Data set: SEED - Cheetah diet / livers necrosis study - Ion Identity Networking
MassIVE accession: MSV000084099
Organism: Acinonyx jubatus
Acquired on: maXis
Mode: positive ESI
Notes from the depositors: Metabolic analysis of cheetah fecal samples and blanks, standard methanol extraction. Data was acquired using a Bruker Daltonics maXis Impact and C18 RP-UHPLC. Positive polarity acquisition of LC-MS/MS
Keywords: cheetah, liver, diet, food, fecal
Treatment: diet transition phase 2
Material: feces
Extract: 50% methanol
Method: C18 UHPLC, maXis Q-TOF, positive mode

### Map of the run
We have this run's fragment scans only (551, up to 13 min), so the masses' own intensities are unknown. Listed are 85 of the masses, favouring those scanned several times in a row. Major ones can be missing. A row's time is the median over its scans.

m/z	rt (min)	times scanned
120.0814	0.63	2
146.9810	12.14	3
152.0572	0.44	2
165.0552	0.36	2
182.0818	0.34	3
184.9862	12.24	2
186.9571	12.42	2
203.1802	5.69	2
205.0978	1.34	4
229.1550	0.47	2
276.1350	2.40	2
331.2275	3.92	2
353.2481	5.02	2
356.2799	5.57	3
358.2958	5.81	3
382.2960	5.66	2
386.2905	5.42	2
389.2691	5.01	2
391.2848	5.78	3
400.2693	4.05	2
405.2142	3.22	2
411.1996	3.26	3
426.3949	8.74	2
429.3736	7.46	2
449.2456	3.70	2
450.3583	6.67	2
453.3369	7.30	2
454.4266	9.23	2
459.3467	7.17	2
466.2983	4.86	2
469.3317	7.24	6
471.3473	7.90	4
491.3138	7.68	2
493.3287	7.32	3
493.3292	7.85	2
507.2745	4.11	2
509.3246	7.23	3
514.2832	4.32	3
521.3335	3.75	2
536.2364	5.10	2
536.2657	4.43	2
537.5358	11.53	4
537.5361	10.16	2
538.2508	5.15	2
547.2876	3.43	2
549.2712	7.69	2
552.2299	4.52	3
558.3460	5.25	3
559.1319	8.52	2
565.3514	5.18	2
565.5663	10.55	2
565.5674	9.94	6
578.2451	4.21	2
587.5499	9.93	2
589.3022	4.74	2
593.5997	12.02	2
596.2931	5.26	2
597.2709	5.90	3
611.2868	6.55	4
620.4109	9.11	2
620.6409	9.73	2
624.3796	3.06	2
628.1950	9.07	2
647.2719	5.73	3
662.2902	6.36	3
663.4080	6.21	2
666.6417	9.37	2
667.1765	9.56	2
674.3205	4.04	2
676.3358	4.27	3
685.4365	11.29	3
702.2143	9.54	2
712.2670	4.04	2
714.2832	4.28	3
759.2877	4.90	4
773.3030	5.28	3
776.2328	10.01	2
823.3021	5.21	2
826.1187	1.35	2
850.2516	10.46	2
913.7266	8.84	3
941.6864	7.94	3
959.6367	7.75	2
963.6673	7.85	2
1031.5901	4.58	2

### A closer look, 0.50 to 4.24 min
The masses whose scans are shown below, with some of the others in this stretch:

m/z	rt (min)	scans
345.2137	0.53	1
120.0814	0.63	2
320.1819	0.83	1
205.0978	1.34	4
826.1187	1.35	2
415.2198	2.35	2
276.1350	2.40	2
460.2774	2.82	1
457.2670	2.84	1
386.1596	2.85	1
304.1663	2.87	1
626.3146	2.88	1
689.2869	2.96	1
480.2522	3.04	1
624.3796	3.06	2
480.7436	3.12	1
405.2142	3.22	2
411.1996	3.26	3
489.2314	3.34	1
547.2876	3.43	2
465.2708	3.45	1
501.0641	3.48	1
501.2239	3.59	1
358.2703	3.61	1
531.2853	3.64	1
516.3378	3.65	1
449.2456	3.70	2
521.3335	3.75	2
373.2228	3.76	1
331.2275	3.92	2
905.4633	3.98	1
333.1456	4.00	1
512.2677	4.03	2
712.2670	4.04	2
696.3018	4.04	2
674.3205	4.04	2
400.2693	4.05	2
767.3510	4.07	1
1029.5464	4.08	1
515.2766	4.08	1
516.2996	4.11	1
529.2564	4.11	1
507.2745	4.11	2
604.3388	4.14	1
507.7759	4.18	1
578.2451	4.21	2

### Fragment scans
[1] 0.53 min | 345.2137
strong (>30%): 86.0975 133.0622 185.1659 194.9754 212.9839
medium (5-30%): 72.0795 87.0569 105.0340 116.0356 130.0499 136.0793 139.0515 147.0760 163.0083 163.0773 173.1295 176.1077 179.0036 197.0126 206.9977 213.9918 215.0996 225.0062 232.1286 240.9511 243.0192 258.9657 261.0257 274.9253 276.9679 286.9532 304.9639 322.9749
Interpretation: Best ion formula, uncertain: C15H29N4O5+. Estimated probability 0.54.
Candidates for C15H28N4O5 [M+H]+, with the chance of each:
Val-Ile-Asn, CCC(C)C(NC(=O)C(N)C(C)C)C(=O)NC(CC(N)=O)C(=O)O (8%)
Leu-Val-Asn, CC(C)CC(N)C(=O)NC(C(=O)NC(CC(N)=O)C(=O)O)C(C)C (7%)
Leu-Asn-Val, CC(C)CC(N)C(=O)NC(CC(N)=O)C(=O)NC(C(=O)O)C(C)C (5%)
Ile-Val-Asn, CCC(C)C(N)C(=O)NC(C(=O)NC(CC(N)=O)C(=O)O)C(C)C (5%)
Ile-Asn-Val, CCC(C)C(N)C(=O)NC(CC(N)=O)C(=O)NC(C(=O)O)C(C)C (3%)
none of these (72%)
Fragment ions:
185.1659: C10H21N2O+
176.1077: C11H14NO+
173.1295: C8H17N2O2+
147.0760: C5H11N2O3+
139.0515: C6H7N2O2+
133.0622: C4H9N2O3+
130.0499: C5H8NO3+
116.0356: C4H6NO3+
105.0340: C7H5O+
86.0975: C5H12N+

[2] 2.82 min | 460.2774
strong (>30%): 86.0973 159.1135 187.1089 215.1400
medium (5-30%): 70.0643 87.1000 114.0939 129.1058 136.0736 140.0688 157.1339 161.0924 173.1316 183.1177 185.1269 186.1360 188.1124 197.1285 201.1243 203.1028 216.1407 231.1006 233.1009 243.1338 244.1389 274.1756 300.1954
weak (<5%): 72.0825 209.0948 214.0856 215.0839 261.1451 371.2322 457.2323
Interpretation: Likely formula C20H37N5O7 ([M+H]+, ion C20H38N5O7+). Estimated probability 0.83.
Candidates for C20H37N5O7 [M+H]+, with the chance of each:
CC(C)CC(NC(=O)C(NC(=O)C(N)CO)C(C)C)C(=O)NC(C)C(=O)NC(C)C(=O)O (in silico) (8%)
CC(C)CC(NC(=O)C(C)NC(=O)C(NC(=O)C(N)CO)C(C)C)C(=O)NC(C)C(=O)O (in silico) (4%)
none of these (88%)
Fragment ions:
274.1756: C12H24N3O4+
261.1451: C11H21N2O5+
231.1006: C12H13N3O2+•
215.1400: C10H19N2O3+
203.1028: C8H15N2O4+
201.1243: C9H17N2O3+
197.1285: C10H17N2O2+
187.1089: C8H15N2O3+
186.1360: C7H16N5O+
183.1177: C14H15+
161.0924: C6H13N2O3+
159.1135: C7H15N2O2+
157.1339: C8H17N2O+
86.0973: C5H12N+

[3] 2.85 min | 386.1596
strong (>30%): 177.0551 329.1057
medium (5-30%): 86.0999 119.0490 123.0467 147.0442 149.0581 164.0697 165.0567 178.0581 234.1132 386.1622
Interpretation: Ion formula C21H24NO6+; adduct and structure open.

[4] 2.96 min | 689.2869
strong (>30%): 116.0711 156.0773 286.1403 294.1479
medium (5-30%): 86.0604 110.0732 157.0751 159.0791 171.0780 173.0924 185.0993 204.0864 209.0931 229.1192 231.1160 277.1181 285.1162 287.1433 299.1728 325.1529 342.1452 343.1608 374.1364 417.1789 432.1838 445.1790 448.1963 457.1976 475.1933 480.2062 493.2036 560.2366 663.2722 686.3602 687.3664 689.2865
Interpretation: Small ions: 173.0924 C7H13N2O3+, 156.0773 C6H10N3O2+, 116.0711 C5H10NO2+, 86.0604 C4H8NO+. No formula scored well. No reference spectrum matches.

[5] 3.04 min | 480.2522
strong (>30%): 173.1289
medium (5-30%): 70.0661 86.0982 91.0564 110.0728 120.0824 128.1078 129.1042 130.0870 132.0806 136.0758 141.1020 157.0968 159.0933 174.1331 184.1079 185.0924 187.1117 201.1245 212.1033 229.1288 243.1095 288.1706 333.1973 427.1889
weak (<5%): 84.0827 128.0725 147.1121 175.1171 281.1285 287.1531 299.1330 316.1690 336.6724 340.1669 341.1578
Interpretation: Small ions: 132.0806 C9H10N+, 130.0870 C6H12NO2+, 128.1078 C7H14NO+, 70.0661 C4H8N+. No formula scored well. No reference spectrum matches.

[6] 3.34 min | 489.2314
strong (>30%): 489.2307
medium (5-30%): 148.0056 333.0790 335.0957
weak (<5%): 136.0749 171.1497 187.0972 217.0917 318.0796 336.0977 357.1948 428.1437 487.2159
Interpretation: Ion formula C21H38NaO11+; adduct and structure open.

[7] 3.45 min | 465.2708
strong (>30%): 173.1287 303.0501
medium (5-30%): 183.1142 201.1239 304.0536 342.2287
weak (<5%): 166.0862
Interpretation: Best ion formula, uncertain: C23H37N4O6+. Much of the strong signal is not assigned to this ion.

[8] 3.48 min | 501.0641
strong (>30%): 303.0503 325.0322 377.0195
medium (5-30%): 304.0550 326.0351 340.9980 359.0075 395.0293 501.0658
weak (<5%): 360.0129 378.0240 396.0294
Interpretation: Tentatively Quercetin-3-O-glucuronide, O=C(O)C1OC(Oc2c(-c3ccc(O)c(O)c3)oc3cc(O)cc(O)c3c2=O)C(O)C(O)C1O or a related isomer (C21H18O13, [M+Na]+). Estimated probability 0.63. Class: Flavonoids.
Candidates for C21H18O13 [M+Na]+, with the chance of each:
Quercetin-3-O-glucuronide, O=C(O)C1OC(Oc2c(-c3ccc(O)c(O)c3)oc3cc(O)cc(O)c3c2=O)C(O)C(O)C1O (30%)
Hypolaetin 8-glucuronide, O=C(O)C1OC(Oc2c(O)cc(O)c3c(=O)cc(-c4ccc(O)c(O)c4)oc23)C(O)C(O)C1O (7%)
O=C(O)C1OC(Oc2cc3oc(-c4ccc(O)c(O)c4)cc(=O)c3c(O)c2O)C(O)C(O)C1O (5%)
none of these (58%)
Fragment ions:
501.0658: C21H18NaO13+ precursor
325.0322: C15H10NaO7+

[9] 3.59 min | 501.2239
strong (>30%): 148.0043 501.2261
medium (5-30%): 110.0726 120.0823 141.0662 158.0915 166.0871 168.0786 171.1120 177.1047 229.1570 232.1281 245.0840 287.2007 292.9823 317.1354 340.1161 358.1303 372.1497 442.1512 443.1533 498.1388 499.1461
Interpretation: Losses from the precursor: C3H9N to 442.1512. Small ions: 141.0662 C6H9N2O2+. No formula scored well. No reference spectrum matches.

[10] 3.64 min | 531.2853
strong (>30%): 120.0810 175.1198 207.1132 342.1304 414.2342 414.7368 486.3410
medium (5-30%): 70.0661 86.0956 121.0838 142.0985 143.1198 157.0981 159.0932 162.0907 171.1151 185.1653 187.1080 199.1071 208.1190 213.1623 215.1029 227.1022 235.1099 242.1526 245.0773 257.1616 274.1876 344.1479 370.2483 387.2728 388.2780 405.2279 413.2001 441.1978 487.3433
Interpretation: Small ions: 120.0810 C8H10N+, 70.0661 C4H8N+. Possible markers: 120.0810 (phenylalanine immonium), 70.0661 (proline immonium). No formula scored well. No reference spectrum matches.

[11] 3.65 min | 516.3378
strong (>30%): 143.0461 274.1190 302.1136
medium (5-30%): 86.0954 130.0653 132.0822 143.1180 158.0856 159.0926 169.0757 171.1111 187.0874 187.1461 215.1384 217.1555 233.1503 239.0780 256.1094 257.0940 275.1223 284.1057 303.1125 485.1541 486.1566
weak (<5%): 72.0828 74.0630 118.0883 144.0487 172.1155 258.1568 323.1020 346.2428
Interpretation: Likely formula C24H45N5O7 ([M+H]+, ion C24H46N5O7+). This scan alone may not settle the call. Estimated probability 0.85.
Fragment ions:
302.1136: C12H18N2O7+•
274.1190: C14H16N3O3+
258.1568: C10H20N5O3+
257.0940: C14H13N2O3+
256.1094: C14H14N3O2+
239.0780: C9H11N4O4+
233.1503: C10H21N2O4+
217.1555: C10H21N2O3+
187.0874: C11H11N2O+
169.0757: C11H9N2+
159.0926: C10H11N2+
143.1180: C7H15N2O+
143.0461: C5H7N2O3+
132.0822: C9H10N+
130.0653: C9H8N+

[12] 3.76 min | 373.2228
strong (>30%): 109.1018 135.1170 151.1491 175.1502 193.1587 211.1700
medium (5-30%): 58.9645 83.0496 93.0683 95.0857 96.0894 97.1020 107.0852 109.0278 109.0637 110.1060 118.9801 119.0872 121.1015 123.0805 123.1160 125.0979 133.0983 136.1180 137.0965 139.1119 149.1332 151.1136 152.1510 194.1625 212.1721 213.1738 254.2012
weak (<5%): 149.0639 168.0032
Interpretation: Likely formula C19H32O7 ([M+H]+, ion C19H33O7+). Estimated probability 0.96.
Candidates for C19H32O7 [M+H]+, with the chance of each:
CC1=CC(=O)CC(C)(C)C1CCC(C)OC1OC(CO)C(O)C(O)C1O (12%)
none of these (88%)
Fragment ions:
211.1700: C13H23O2+
193.1587: C13H21O+
151.1491: C11H19+
149.1332: C11H17+
139.1119: C9H15O+
137.0965: C9H13O+
135.1170: C10H15+
123.0805: C8H11O+
121.1015: C9H13+
109.1018: C8H13+
109.0278: C6H5O2+
107.0852: C8H11+
97.1020: C7H13+
95.0857: C7H11+
83.0496: C5H7O+

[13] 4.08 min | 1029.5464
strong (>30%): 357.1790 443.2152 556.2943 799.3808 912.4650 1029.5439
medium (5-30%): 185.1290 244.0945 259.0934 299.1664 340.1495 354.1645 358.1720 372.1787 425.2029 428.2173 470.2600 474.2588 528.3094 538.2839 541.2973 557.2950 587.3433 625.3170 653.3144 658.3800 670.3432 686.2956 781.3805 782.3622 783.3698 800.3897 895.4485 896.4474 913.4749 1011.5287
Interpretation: Best ion formula, uncertain: C45H77N10O17+. Estimated probability 0.65.
Fragment ions:
1029.5439: C45H77N10O17+ precursor
686.2956: C23H44N9O15+
340.1495: C11H18N9O4+
299.1664: C19H23O3+
185.1290: C9H17N2O2+

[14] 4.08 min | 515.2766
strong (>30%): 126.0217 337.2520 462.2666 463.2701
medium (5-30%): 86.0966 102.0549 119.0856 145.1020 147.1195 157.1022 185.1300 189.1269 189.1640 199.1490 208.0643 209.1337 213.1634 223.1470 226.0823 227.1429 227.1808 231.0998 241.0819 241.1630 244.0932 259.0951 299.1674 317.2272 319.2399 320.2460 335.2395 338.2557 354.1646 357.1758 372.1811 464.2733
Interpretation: Small ions: 157.1022 C12H13+, 145.1020 C11H13+, 119.0856 C9H11+, 102.0549 C4H8NO2+, 86.0966 C5H12N+. Possible markers: 86.0966 (leucine or isoleucine immonium). No formula scored well. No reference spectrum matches.

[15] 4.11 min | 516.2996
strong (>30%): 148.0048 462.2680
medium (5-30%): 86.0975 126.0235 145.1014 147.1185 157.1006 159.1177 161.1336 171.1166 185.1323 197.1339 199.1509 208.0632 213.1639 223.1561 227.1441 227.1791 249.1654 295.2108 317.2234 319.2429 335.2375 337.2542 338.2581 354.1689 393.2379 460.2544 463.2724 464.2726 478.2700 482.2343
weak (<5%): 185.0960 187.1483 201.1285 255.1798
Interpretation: Ion formula C26H46NO7S+; adduct and structure open.

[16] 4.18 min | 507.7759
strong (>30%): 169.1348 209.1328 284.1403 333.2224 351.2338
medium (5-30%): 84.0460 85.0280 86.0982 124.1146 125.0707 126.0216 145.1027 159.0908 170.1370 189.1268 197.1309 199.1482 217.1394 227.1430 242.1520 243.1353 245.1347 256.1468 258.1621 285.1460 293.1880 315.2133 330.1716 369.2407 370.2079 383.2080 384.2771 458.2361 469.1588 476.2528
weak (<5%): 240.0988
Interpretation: Small ions: 169.1348 C9H17N2O+, 85.0280 C4H5O2+. No formula scored well. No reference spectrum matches.

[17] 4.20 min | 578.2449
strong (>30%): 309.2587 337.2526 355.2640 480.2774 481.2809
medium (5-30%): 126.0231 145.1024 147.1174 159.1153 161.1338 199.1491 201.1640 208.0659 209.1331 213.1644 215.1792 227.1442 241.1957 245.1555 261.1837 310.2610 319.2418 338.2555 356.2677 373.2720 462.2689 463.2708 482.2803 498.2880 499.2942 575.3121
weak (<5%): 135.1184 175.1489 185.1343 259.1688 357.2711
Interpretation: Likely formula C26H43NO9S2 ([M+H]+, ion C26H44NO9S2+). Estimated probability 0.91.
Candidates for C26H43NO9S2 [M+H]+, with the chance of each:
CC(CCC(=O)NCCS(=O)(=O)O)C1CCC2C3CCC4CC(OS(=O)(=O)O)CCC4(C)C3CC(=O)C12C (in silico) (15%)
none of these (85%)
Fragment ions:
498.2880: C26H44NO6S+ loss of SO3
462.2689: C22H40NO9+
355.2640: C24H35O2+
337.2526: C24H33O+
319.2418: C24H31+
309.2587: C23H33+
259.1688: C17H23O2+
245.1555: C16H21O2+
241.1957: C18H25+
227.1442: C16H19O+
215.1792: C16H23+
213.1644: C16H21+
209.1331: C16H17+
201.1640: C15H21+
199.1491: C15H19+
175.1489: C13H19+
161.1338: C12H17+
147.1174: C11H15+
145.1024: C11H13+
126.0231: C2H8NO3S+

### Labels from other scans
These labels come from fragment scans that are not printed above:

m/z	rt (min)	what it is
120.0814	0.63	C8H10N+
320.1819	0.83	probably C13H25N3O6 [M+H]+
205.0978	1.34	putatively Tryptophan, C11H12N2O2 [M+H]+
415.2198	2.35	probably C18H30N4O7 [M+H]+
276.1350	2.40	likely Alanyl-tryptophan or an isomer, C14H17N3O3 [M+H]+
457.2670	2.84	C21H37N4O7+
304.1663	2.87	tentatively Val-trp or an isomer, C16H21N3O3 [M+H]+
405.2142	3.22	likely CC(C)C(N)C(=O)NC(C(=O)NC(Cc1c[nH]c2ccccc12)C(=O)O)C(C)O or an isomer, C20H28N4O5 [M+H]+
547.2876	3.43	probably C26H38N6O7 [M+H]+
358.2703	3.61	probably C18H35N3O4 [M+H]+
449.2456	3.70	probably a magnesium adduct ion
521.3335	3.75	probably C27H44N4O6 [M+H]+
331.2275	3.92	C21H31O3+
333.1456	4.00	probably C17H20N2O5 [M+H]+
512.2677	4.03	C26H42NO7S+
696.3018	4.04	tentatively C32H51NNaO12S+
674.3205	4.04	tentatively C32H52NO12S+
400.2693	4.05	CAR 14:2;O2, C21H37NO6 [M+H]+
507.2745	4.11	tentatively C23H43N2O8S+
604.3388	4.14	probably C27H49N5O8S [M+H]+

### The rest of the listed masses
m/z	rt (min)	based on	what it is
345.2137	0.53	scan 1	tentatively C15H29N4O5+
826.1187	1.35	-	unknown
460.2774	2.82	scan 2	probably C20H37N5O7 [M+H]+
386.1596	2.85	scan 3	probably C21H24NO6+
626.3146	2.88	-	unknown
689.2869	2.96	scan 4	unknown
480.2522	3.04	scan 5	unknown
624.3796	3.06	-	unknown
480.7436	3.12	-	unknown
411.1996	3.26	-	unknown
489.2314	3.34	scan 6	probably C21H38NaO11+
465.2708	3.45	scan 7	tentatively C23H37N4O6+ (the spectrum may be mixed)
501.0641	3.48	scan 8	tentatively Quercetin-3-O-glucuronide or an isomer, C21H18O13 [M+Na]+
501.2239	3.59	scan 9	unknown
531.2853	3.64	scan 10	unknown
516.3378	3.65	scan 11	probably C24H45N5O7 [M+H]+
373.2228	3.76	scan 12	probably C19H32O7 [M+H]+
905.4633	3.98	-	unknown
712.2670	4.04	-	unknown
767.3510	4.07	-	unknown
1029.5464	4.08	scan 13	tentatively C45H77N10O17+
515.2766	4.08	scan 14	unknown
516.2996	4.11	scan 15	probably C26H46NO7S+
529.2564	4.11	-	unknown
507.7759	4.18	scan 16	unknown
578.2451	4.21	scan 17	probably C26H43NO9S2 [M+H]+